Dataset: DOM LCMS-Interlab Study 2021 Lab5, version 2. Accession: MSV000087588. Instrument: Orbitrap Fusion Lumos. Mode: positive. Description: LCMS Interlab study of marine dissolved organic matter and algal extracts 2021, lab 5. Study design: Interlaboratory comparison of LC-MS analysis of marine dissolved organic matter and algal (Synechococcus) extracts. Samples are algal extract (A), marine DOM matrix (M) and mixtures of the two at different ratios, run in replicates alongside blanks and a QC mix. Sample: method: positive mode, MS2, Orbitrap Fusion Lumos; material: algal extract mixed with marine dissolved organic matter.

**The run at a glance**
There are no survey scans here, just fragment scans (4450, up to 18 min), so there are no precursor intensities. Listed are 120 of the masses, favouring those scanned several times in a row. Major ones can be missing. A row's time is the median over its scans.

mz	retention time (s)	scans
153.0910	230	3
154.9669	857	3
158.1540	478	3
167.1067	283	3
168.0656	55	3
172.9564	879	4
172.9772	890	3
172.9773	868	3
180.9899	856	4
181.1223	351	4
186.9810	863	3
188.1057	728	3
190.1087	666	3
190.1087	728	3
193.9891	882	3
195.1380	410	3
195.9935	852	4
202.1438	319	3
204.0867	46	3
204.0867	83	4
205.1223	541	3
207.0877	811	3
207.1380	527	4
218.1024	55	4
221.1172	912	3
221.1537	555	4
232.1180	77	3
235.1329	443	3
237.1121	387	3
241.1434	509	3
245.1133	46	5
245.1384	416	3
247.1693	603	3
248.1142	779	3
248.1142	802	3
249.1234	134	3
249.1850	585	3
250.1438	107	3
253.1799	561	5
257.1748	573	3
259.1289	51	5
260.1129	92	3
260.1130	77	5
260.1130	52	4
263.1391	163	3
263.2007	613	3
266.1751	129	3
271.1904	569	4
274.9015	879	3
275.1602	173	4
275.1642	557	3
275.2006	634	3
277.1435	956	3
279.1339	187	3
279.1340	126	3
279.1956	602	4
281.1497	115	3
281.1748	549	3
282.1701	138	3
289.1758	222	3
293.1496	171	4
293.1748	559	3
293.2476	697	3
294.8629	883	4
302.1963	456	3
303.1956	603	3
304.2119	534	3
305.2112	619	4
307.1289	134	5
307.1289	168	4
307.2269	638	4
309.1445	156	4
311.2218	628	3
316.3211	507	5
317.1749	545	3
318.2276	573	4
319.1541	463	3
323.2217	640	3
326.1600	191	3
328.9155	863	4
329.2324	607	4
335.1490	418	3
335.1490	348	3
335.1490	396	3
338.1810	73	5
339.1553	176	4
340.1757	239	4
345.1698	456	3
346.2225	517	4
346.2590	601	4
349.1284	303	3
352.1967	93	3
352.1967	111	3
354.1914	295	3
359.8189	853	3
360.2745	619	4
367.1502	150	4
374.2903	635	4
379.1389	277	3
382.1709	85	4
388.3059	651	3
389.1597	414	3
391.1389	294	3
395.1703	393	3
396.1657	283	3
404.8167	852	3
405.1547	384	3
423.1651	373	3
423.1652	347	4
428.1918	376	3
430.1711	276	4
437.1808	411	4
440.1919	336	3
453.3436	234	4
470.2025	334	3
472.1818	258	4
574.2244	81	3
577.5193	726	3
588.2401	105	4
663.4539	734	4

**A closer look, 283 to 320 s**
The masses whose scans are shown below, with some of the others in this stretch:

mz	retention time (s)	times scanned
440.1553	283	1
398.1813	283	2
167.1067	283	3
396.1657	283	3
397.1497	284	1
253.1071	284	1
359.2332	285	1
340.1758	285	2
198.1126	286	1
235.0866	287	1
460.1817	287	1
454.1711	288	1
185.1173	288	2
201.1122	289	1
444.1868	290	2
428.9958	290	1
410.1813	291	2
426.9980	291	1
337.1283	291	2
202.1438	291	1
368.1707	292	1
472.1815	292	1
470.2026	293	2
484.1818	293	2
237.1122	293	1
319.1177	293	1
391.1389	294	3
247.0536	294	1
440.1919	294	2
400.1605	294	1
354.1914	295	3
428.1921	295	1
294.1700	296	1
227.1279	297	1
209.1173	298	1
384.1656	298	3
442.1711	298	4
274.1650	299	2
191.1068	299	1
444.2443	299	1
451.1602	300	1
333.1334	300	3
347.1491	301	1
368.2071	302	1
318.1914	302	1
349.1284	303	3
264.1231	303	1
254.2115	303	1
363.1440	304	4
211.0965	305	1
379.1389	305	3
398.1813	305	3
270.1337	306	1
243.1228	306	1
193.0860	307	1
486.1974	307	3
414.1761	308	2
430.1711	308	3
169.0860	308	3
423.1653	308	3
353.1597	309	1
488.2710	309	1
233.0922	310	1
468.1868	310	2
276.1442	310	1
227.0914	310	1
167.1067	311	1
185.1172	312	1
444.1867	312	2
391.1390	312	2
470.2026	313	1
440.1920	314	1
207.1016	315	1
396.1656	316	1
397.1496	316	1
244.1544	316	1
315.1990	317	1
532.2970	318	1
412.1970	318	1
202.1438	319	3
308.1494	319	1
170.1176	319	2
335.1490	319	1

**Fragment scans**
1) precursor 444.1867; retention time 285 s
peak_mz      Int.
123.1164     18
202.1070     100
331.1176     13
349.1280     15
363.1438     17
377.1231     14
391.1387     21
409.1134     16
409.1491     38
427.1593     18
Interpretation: Composition C20H30NO10+; not identified further. (p = 0.98).
Assigned peaks:
  m/z 123.1164 C9H15+
  m/z 202.1070 C9H16NO4+
  m/z 331.1176 C18H19O6+
  m/z 349.1280 C18H21O7+
  m/z 363.1438 C19H23O7+
  m/z 377.1231 C19H21O8+
  m/z 391.1387 C20H23O8+
  m/z 409.1491 C20H25O9+
  m/z 427.1593 C20H27O10+

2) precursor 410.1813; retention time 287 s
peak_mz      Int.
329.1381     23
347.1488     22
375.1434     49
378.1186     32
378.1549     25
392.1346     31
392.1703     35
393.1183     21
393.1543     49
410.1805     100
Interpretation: Composition C20H28NO8+; not identified further. (p = 0.97).
Assigned peaks:
  m/z 329.1381 C19H21O5+
  m/z 347.1488 C19H23O6+
  m/z 375.1434 C20H23O7+
  m/z 378.1549 C19H24NO7+
  m/z 392.1703 C20H26NO7+
  m/z 393.1543 C20H25O8+
  m/z 410.1805 C20H28NO8+ (precursor)

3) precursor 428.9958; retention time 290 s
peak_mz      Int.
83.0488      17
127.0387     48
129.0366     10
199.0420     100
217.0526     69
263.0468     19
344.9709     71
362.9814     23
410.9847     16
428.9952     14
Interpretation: Losses from the precursor: H2O to 410.9847. Low-mass fragments fit 127.0387 C6H7O3+, 83.0488 C5H7O+. No confident formula. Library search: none.

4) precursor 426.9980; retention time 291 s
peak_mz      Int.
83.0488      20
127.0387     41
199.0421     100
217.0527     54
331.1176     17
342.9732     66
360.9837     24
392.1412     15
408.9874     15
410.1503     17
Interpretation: Losses from the precursor: H2O to 408.9874. Low-mass fragments fit 127.0387 C6H7O3+, 83.0488 C5H7O+. No confident formula. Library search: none.

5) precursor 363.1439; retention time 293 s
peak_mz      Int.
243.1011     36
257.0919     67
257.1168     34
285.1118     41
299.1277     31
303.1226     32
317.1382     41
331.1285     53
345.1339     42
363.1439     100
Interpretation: C19H23O7+; most likely C19H22O7 as [M+H]+. No structure assigned. (p = 0.95).
Assigned peaks:
  m/z 243.1011 C15H15O3+
  m/z 257.1168 C16H17O3+
  m/z 285.1118 C17H17O4+
  m/z 299.1277 C18H19O4+
  m/z 303.1226 C17H19O5+
  m/z 317.1382 C18H21O5+
  m/z 363.1439 C19H23O7+ (precursor)

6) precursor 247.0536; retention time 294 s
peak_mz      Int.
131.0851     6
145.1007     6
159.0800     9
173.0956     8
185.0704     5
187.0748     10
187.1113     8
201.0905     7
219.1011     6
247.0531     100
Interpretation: Low-mass fragments fit 131.0851 C10H11+. No confident formula. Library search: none.

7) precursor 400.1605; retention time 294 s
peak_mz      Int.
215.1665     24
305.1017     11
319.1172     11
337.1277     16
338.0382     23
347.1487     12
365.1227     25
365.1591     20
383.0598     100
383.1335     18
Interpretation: Tentative composition C18H26NO9+.

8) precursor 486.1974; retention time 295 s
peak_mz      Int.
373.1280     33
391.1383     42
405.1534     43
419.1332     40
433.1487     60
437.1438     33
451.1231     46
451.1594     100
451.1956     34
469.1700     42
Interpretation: C22H32NO11+; most likely C22H28O11 as [M+NH4]+. No structure assigned. (p = 0.98).
Assigned peaks:
  m/z 373.1280 C20H21O7+
  m/z 391.1383 C20H23O8+
  m/z 405.1534 C21H25O8+
  m/z 419.1332 C21H23O9+
  m/z 433.1487 C22H25O9+
  m/z 437.1438 C21H25O10+
  m/z 451.1594 C22H27O10+
  m/z 469.1700 C22H29O11+

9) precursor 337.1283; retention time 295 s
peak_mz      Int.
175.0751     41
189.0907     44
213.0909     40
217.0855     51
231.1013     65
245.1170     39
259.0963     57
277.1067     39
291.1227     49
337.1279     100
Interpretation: Composition C17H21O7+; not identified further. (p = 0.99).
Assigned peaks:
  m/z 175.0751 C11H11O2+
  m/z 189.0907 C12H13O2+
  m/z 213.0909 C14H13O2+
  m/z 217.0855 C13H13O3+
  m/z 231.1013 C14H15O3+
  m/z 245.1170 C15H17O3+
  m/z 259.0963 C15H15O4+
  m/z 277.1067 C15H17O5+
  m/z 291.1227 C16H19O5+
  m/z 337.1279 C17H21O7+ (precursor)

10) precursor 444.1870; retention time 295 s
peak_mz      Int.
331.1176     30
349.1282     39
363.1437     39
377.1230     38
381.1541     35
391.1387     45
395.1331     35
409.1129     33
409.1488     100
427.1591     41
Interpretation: C20H30NO10+; most likely C20H26O10 as [M+NH4]+. No structure assigned. (p = 0.99).
Assigned peaks:
  m/z 331.1176 C18H19O6+
  m/z 349.1282 C18H21O7+
  m/z 363.1437 C19H23O7+
  m/z 377.1230 C19H21O8+
  m/z 381.1541 C19H25O8+
  m/z 391.1387 C20H23O8+
  m/z 395.1331 C19H23O9+
  m/z 409.1488 C20H25O9+
  m/z 427.1591 C20H27O10+

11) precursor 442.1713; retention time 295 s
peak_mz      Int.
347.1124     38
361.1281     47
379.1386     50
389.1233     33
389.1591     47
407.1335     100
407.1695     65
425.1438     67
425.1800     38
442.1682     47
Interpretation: Composition C20H28NO10+; not identified further. (p = 0.99).
Assigned peaks:
  m/z 347.1124 C18H19O7+
  m/z 361.1281 C19H21O7+
  m/z 379.1386 C19H23O8+
  m/z 389.1233 C20H21O8+
  m/z 407.1335 C20H23O9+
  m/z 425.1438 C20H25O10+
  m/z 442.1682 C20H28NO10+ (precursor)

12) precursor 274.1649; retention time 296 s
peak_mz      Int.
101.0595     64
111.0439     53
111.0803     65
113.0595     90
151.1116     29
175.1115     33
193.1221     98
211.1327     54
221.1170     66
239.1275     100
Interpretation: Composition C13H24NO5+; not identified further. (p = 1.00).
Assigned peaks:
  m/z 101.0595 C5H9O2+
  m/z 111.0439 C6H7O2+
  m/z 111.0803 C7H11O+
  m/z 113.0595 C6H9O2+
  m/z 151.1116 C10H15O+
  m/z 175.1115 C12H15O+
  m/z 193.1221 C12H17O2+
  m/z 211.1327 C12H19O3+
  m/z 221.1170 C13H17O3+
  m/z 239.1275 C13H19O4+

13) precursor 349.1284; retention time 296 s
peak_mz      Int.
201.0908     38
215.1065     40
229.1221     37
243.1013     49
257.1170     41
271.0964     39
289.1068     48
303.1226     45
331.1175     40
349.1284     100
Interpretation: Composition C18H21O7+; not identified further. (p = 1.00).
Assigned peaks:
  m/z 201.0908 C13H13O2+
  m/z 215.1065 C14H15O2+
  m/z 229.1221 C15H17O2+
  m/z 243.1013 C15H15O3+
  m/z 257.1170 C16H17O3+
  m/z 271.0964 C16H15O4+
  m/z 289.1068 C16H17O5+
  m/z 303.1226 C17H19O5+
  m/z 331.1175 C18H19O6+
  m/z 349.1284 C18H21O7+ (precursor)

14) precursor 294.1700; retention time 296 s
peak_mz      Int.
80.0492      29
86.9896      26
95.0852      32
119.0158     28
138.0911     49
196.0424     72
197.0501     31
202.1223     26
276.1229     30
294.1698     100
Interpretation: Tentative composition C16H24NO4+. (p = 0.72).
Assigned peaks:
  m/z 80.0492 C5H6N+
  m/z 95.0852 C7H11+
  m/z 138.0911 C8H12NO+
  m/z 202.1223 C13H16NO+
  m/z 294.1698 C16H24NO4+ (precursor)

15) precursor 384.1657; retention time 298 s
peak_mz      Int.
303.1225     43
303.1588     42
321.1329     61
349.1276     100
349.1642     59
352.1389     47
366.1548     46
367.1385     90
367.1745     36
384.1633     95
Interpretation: Composition C18H26NO8+; not identified further. (p = 1.00).
Assigned peaks:
  m/z 303.1225 C17H19O5+
  m/z 321.1329 C17H21O6+
  m/z 349.1276 C18H21O7+
  m/z 352.1389 C17H22NO7+
  m/z 366.1548 C18H24NO7+
  m/z 367.1385 C18H23O8+
  m/z 384.1633 C18H26NO8+ (precursor)

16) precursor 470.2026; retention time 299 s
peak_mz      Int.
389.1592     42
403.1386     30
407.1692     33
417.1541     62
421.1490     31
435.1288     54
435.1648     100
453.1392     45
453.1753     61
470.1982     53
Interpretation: Losses from the precursor: NH3 to 453.1753, H2O + NH3 to 435.1648. No confident formula. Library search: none.

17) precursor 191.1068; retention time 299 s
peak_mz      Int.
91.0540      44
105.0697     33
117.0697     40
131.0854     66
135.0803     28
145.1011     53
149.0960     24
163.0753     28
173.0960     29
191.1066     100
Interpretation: Composition C12H15O2+; not identified further. (p = 1.00).
Assigned peaks:
  m/z 91.0540 C7H7+
  m/z 105.0697 C8H9+
  m/z 117.0697 C9H9+
  m/z 131.0854 C10H11+
  m/z 135.0803 C9H11O+
  m/z 145.1011 C11H13+
  m/z 149.0960 C10H13O+
  m/z 163.0753 C10H11O2+
  m/z 173.0960 C12H13O+
  m/z 191.1066 C12H15O2+ (precursor)

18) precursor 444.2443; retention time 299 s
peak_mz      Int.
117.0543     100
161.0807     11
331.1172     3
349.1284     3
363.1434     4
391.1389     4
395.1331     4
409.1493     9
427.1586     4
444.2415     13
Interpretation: [M+NH4]+ of C18H34O11; a weak lead is COC(=O)COCCOCCOCCOCCOCCOCCOCC(=O)OC or something close to it. (p = 0.52).
Assigned peaks:
  m/z 117.0543 C5H9O3+
  m/z 161.0807 C7H13O4+
  m/z 444.2415 C18H38NO11+ (precursor)
Candidates for C18H34O11 [M+NH4]+, with the chance of each:
  COC(=O)COCCOCCOCCOCCOCCOCCOCC(=O)OC 0.34
  O=C(O)CCOCCOCCOCCOCCOCCOCCOCCC(=O)O 0.04
  none of these 0.62

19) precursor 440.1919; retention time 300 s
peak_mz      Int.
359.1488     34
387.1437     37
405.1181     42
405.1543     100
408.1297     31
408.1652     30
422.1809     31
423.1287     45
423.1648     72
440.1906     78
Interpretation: Composition C21H30NO9+; not identified further. (p = 0.97).
Assigned peaks:
  m/z 359.1488 C20H23O6+
  m/z 387.1437 C21H23O7+
  m/z 405.1543 C21H25O8+
  m/z 408.1652 C20H26NO8+
  m/z 422.1809 C21H28NO8+
  m/z 423.1648 C21H27O9+
  m/z 440.1906 C21H30NO9+ (precursor)

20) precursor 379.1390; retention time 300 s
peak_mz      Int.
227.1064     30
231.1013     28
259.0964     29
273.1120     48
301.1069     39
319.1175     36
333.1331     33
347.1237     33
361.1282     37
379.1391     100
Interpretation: Composition C19H23O8+; not identified further. (p = 1.00).
Assigned peaks:
  m/z 227.1064 C15H15O2+
  m/z 231.1013 C14H15O3+
  m/z 259.0964 C15H15O4+
  m/z 273.1120 C16H17O4+
  m/z 301.1069 C17H17O5+
  m/z 319.1175 C17H19O6+
  m/z 333.1331 C18H21O6+
  m/z 361.1282 C19H21O7+
  m/z 379.1391 C19H23O8+ (precursor)

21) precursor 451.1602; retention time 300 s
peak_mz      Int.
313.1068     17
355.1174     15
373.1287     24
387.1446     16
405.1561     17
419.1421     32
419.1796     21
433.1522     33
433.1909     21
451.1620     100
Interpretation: No confident formula. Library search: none.

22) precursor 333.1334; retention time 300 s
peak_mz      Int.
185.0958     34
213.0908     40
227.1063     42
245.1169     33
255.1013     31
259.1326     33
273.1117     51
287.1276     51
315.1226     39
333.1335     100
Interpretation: Composition C18H21O6+; not identified further. (p = 0.99).
Assigned peaks:
  m/z 185.0958 C13H13O+
  m/z 213.0908 C14H13O2+
  m/z 227.1063 C15H15O2+
  m/z 245.1169 C15H17O3+
  m/z 255.1013 C16H15O3+
  m/z 259.1326 C16H19O3+
  m/z 273.1117 C16H17O4+
  m/z 287.1276 C17H19O4+
  m/z 315.1226 C18H19O5+
  m/z 333.1335 C18H21O6+ (precursor)

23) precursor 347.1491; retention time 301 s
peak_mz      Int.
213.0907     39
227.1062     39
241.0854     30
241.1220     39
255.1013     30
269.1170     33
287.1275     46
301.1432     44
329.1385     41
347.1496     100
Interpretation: Composition C19H23O6+; not identified further. (p = 1.00).
Assigned peaks:
  m/z 213.0907 C14H13O2+
  m/z 227.1062 C15H15O2+
  m/z 241.0854 C15H13O3+
  m/z 241.1220 C16H17O2+
  m/z 255.1013 C16H15O3+
  m/z 269.1170 C17H17O3+
  m/z 287.1275 C17H19O4+
  m/z 301.1432 C18H21O4+
  m/z 329.1385 C19H21O5+
  m/z 347.1496 C19H23O6+ (precursor)

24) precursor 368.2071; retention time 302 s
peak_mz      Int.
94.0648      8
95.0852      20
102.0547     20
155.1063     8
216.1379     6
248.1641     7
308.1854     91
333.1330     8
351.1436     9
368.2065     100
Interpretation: C19H30NO6+; most likely C19H29NO6 as [M+H]+. No structure assigned. (p = 0.78).
Assigned peaks:
  m/z 94.0648 C6H8N+
  m/z 95.0852 C7H11+
  m/z 102.0547 C4H8NO2+
  m/z 155.1063 C9H15O2+
  m/z 216.1379 C14H18NO+
  m/z 248.1641 C15H22NO2+
  m/z 308.1854 C17H26NO4+
  m/z 368.2065 C19H30NO6+ (precursor)

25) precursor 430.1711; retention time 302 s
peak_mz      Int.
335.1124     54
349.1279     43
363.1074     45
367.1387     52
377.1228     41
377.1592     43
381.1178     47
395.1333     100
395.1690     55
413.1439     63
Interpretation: C19H28NO10+; most likely C19H24O10 as [M+NH4]+. No structure assigned. (p = 0.95).
Assigned peaks:
  m/z 335.1124 C17H19O7+
  m/z 349.1279 C18H21O7+
  m/z 363.1074 C18H19O8+
  m/z 367.1387 C18H23O8+
  m/z 377.1228 C19H21O8+
  m/z 381.1178 C18H21O9+
  m/z 395.1333 C19H23O9+
  m/z 413.1439 C19H25O10+

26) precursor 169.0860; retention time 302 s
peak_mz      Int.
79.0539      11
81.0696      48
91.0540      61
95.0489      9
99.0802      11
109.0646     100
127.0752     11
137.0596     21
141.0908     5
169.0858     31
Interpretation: Composition C9H13O3+; not identified further. (p = 1.00).
Assigned peaks:
  m/z 79.0539 C6H7+
  m/z 81.0696 C6H9+
  m/z 91.0540 C7H7+
  m/z 95.0489 C6H7O+
  m/z 99.0802 C6H11O+
  m/z 109.0646 C7H9O+
  m/z 127.0752 C7H11O2+
  m/z 137.0596 C8H9O2+
  m/z 141.0908 C8H13O2+
  m/z 169.0858 C9H13O3+ (precursor)

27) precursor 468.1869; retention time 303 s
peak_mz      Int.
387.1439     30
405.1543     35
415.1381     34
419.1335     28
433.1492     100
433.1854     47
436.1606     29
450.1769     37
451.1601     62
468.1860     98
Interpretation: Composition C22H30NO10+; not identified further. (p = 0.91).
Assigned peaks:
  m/z 387.1439 C21H23O7+
  m/z 405.1543 C21H25O8+
  m/z 415.1381 C22H23O8+
  m/z 419.1335 C21H23O9+
  m/z 433.1492 C22H25O9+
  m/z 451.1601 C22H27O10+
  m/z 468.1860 C22H30NO10+ (precursor)

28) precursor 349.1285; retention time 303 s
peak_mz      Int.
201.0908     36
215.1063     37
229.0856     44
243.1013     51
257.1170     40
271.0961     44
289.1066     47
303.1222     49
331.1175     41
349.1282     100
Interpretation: Composition C18H21O7+; not identified further. (p = 1.00).
Assigned peaks:
  m/z 201.0908 C13H13O2+
  m/z 215.1063 C14H15O2+
  m/z 229.0856 C14H13O3+
  m/z 243.1013 C15H15O3+
  m/z 257.1170 C16H17O3+
  m/z 271.0961 C16H15O4+
  m/z 289.1066 C16H17O5+
  m/z 303.1222 C17H19O5+
  m/z 331.1175 C18H19O6+
  m/z 349.1282 C18H21O7+ (precursor)

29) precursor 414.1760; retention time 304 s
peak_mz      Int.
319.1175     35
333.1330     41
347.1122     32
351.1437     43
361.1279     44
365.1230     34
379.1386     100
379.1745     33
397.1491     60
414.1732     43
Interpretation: Composition C19H28NO9+; not identified further. (p = 1.00).
Assigned peaks:
  m/z 319.1175 C17H19O6+
  m/z 333.1330 C18H21O6+
  m/z 347.1122 C18H19O7+
  m/z 351.1437 C18H23O7+
  m/z 361.1279 C19H21O7+
  m/z 365.1230 C18H21O8+
  m/z 379.1386 C19H23O8+
  m/z 397.1491 C19H25O9+
  m/z 414.1732 C19H28NO9+ (precursor)

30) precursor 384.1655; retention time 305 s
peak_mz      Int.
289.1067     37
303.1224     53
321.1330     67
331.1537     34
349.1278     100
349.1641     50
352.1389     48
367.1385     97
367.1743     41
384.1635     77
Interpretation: Composition C18H26NO8+; not identified further. (p = 1.00).
Assigned peaks:
  m/z 289.1067 C16H17O5+
  m/z 303.1224 C17H19O5+
  m/z 321.1330 C17H21O6+
  m/z 349.1278 C18H21O7+
  m/z 352.1389 C17H22NO7+
  m/z 367.1385 C18H23O8+
  m/z 384.1635 C18H26NO8+ (precursor)

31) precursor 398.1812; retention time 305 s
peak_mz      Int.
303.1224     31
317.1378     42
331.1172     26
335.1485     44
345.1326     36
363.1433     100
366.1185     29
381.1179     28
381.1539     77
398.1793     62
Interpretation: Composition C19H28NO8+; not identified further. (p = 1.00).
Assigned peaks:
  m/z 303.1224 C17H19O5+
  m/z 317.1378 C18H21O5+
  m/z 331.1172 C18H19O6+
  m/z 335.1485 C18H23O6+
  m/z 345.1326 C19H21O6+
  m/z 363.1433 C19H23O7+
  m/z 381.1539 C19H25O8+
  m/z 398.1793 C19H28NO8+ (precursor)

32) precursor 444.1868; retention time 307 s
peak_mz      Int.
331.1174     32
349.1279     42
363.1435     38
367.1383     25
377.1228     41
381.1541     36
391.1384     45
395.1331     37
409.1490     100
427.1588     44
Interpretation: C20H30NO10+; most likely C20H26O10 as [M+NH4]+. No structure assigned. (p = 0.98).
Assigned peaks:
  m/z 331.1174 C18H19O6+
  m/z 349.1279 C18H21O7+
  m/z 363.1435 C19H23O7+
  m/z 367.1383 C18H23O8+
  m/z 377.1228 C19H21O8+
  m/z 381.1541 C19H25O8+
  m/z 391.1384 C20H23O8+
  m/z 395.1331 C19H23O9+
  m/z 409.1490 C20H25O9+
  m/z 427.1588 C20H27O10+

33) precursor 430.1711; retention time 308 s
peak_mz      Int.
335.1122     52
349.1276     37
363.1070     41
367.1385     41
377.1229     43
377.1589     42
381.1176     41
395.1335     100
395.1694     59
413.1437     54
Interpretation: C19H28NO10+; most likely C19H24O10 as [M+NH4]+. No structure assigned. (p = 0.98).
Assigned peaks:
  m/z 335.1122 C17H19O7+
  m/z 349.1276 C18H21O7+
  m/z 363.1070 C18H19O8+
  m/z 367.1385 C18H23O8+
  m/z 377.1229 C19H21O8+
  m/z 381.1176 C18H21O9+
  m/z 395.1335 C19H23O9+
  m/z 413.1437 C19H25O10+

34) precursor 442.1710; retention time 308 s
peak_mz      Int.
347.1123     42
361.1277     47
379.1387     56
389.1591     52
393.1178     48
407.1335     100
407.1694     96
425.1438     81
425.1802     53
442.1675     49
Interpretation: Composition C20H28NO10+; not identified further. (p = 0.99).
Assigned peaks:
  m/z 347.1123 C18H19O7+
  m/z 361.1277 C19H21O7+
  m/z 379.1387 C19H23O8+
  m/z 393.1178 C19H21O9+
  m/z 407.1335 C20H23O9+
  m/z 425.1438 C20H25O10+
  m/z 442.1675 C20H28NO10+ (precursor)

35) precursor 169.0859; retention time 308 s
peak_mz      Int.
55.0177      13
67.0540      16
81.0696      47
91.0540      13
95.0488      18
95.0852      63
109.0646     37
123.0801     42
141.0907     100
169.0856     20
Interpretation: Composition C9H13O3+; not identified further. This scan alone may not settle the call. (p = 0.98).
Assigned peaks:
  m/z 55.0177 C3H3O+
  m/z 67.0540 C5H7+
  m/z 81.0696 C6H9+
  m/z 91.0540 C7H7+
  m/z 95.0488 C6H7O+
  m/z 95.0852 C7H11+
  m/z 109.0646 C7H9O+
  m/z 123.0801 C8H11O+
  m/z 141.0907 C8H13O2+
  m/z 169.0856 C9H13O3+ (precursor)

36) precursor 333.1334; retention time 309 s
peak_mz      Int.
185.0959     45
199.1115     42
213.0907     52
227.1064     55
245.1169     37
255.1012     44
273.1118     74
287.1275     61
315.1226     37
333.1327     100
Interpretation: Composition C18H21O6+; not identified further. (p = 0.99).
Assigned peaks:
  m/z 185.0959 C13H13O+
  m/z 199.1115 C14H15O+
  m/z 213.0907 C14H13O2+
  m/z 227.1064 C15H15O2+
  m/z 245.1169 C15H17O3+
  m/z 255.1012 C16H15O3+
  m/z 273.1118 C16H17O4+
  m/z 287.1275 C17H19O4+
  m/z 315.1226 C18H19O5+
  m/z 333.1327 C18H21O6+ (precursor)

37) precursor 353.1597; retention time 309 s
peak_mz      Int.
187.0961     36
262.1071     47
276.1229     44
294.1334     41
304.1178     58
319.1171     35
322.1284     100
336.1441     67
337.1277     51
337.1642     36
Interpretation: Reads as metal adduct ion. (p = 0.57)

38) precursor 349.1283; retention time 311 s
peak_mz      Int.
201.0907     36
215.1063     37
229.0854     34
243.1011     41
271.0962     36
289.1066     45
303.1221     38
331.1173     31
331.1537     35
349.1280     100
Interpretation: Composition C18H21O7+; not identified further. Possibly formed in the source. (p = 0.97).
Assigned peaks:
  m/z 201.0907 C13H13O2+
  m/z 215.1063 C14H15O2+
  m/z 229.0854 C14H13O3+
  m/z 243.1011 C15H15O3+
  m/z 271.0962 C16H15O4+
  m/z 289.1066 C16H17O5+
  m/z 303.1221 C17H19O5+
  m/z 331.1173 C18H19O6+
  m/z 349.1280 C18H21O7+ (precursor)

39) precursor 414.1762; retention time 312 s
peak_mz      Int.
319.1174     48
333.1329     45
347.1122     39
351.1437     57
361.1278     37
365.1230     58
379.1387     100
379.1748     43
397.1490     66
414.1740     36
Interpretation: Composition C19H28NO9+; not identified further. (p = 1.00).
Assigned peaks:
  m/z 319.1174 C17H19O6+
  m/z 333.1329 C18H21O6+
  m/z 347.1122 C18H19O7+
  m/z 351.1437 C18H23O7+
  m/z 361.1278 C19H21O7+
  m/z 365.1230 C18H21O8+
  m/z 379.1387 C19H23O8+
  m/z 397.1490 C19H25O9+
  m/z 414.1740 C19H28NO9+ (precursor)

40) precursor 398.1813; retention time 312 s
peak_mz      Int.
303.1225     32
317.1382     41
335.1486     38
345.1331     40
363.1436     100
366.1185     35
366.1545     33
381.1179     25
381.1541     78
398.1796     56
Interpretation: Composition C19H28NO8+; not identified further. (p = 1.00).
Assigned peaks:
  m/z 303.1225 C17H19O5+
  m/z 317.1382 C18H21O5+
  m/z 335.1486 C18H23O6+
  m/z 345.1331 C19H21O6+
  m/z 363.1436 C19H23O7+
  m/z 366.1545 C18H24NO7+
  m/z 381.1541 C19H25O8+
  m/z 398.1796 C19H28NO8+ (precursor)

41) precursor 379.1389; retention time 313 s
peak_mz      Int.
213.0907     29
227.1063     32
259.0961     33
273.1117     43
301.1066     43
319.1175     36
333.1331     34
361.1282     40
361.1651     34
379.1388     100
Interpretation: Composition C19H23O8+; not identified further. (p = 1.00).
Assigned peaks:
  m/z 213.0907 C14H13O2+
  m/z 227.1063 C15H15O2+
  m/z 259.0961 C15H15O4+
  m/z 273.1117 C16H17O4+
  m/z 301.1066 C17H17O5+
  m/z 319.1175 C17H19O6+
  m/z 333.1331 C18H21O6+
  m/z 361.1282 C19H21O7+
  m/z 379.1388 C19H23O8+ (precursor)

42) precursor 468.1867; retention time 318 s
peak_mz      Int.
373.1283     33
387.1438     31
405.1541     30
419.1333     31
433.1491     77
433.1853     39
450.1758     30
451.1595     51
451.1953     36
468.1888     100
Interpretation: Losses from the precursor: NH3 to 451.1595, H2O to 450.1758, H2O + NH3 to 433.1491. No confident formula. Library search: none.

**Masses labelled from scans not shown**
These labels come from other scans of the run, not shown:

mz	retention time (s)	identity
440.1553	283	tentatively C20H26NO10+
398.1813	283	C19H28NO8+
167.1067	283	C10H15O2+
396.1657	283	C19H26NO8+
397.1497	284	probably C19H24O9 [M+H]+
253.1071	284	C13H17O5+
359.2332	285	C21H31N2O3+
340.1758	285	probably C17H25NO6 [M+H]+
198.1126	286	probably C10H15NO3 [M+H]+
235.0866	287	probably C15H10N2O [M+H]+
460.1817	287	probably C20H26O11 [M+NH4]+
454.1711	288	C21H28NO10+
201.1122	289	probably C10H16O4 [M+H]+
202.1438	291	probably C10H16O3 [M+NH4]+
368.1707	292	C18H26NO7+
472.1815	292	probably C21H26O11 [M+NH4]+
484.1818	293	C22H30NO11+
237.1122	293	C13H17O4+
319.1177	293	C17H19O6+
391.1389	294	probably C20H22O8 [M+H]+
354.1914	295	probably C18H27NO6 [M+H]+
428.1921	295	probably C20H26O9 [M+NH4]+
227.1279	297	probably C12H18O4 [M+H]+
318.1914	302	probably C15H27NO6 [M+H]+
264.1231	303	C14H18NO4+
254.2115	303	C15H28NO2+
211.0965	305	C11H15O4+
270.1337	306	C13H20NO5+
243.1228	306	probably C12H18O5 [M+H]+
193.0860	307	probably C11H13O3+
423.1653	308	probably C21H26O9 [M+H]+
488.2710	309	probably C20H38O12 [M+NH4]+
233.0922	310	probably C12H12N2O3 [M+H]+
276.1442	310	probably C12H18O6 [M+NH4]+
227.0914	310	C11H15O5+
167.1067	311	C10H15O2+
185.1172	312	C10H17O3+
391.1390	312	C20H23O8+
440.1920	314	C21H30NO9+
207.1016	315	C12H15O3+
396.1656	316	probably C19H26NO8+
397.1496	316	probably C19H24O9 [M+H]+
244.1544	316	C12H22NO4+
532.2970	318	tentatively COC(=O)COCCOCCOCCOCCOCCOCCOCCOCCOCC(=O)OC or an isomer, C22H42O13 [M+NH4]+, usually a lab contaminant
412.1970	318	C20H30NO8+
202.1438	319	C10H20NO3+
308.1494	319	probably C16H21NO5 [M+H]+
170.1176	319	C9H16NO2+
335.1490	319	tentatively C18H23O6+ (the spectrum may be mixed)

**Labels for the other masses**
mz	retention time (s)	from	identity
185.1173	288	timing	probably [M+H]+ of the molecule that gives 202.1438 (C10H16O3)
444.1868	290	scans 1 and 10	probably C20H26O10 [M+NH4]+
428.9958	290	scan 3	unlabelled
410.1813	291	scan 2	C20H28NO8+
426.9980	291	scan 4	unlabelled
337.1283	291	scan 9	C17H21O7+
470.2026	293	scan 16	unlabelled
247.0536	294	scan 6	unlabelled
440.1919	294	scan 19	C21H30NO9+
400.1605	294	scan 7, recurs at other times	tentatively C18H26NO9+ (perhaps background, or a peak's tail)
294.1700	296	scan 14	tentatively C16H24NO4+
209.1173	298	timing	probably [M+H-H2O]+ of the molecule that gives 227.1279 (C12H18O4)
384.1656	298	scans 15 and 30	C18H26NO8+
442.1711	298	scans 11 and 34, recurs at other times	C20H28NO10+ (perhaps background, or a peak's tail)
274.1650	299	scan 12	C13H24NO5+
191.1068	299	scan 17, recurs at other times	C12H15O2+ (perhaps background, or a peak's tail)
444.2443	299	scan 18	tentatively COC(=O)COCCOCCOCCOCCOCCOCCOCC(=O)OC or an isomer, C18H34O11 [M+NH4]+, usually a lab contaminant
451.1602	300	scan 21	unlabelled
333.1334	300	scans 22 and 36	C18H21O6+
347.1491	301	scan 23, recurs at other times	C19H23O6+ (perhaps background, or a peak's tail)
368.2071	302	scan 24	probably C19H29NO6 [M+H]+
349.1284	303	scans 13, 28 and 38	C18H21O7+
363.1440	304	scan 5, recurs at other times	probably C19H22O7 [M+H]+ (perhaps background, or a peak's tail)
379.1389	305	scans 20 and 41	C19H23O8+
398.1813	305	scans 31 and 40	C19H28NO8+
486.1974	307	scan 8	probably C22H28O11 [M+NH4]+
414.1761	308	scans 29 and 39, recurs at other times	C19H28NO9+ (perhaps background, or a peak's tail)
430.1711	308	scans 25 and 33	probably C19H24O10 [M+NH4]+
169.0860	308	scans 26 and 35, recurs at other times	C9H13O3+ (perhaps background, or a peak's tail)
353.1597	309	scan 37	probably a metal adduct ion
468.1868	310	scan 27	C22H30NO10+
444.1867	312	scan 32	probably C20H26O10 [M+NH4]+
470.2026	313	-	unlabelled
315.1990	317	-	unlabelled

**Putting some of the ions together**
- At 291 s, 2 masses probably come from one molecule, C10H16O3: 202.1438 [M+NH4]+ and 185.1173 [M+H]+.
- At 297 s, 2 masses probably come from one molecule, C12H18O4: 227.1279 [M+H]+ and 209.1173 [M+H-H2O]+.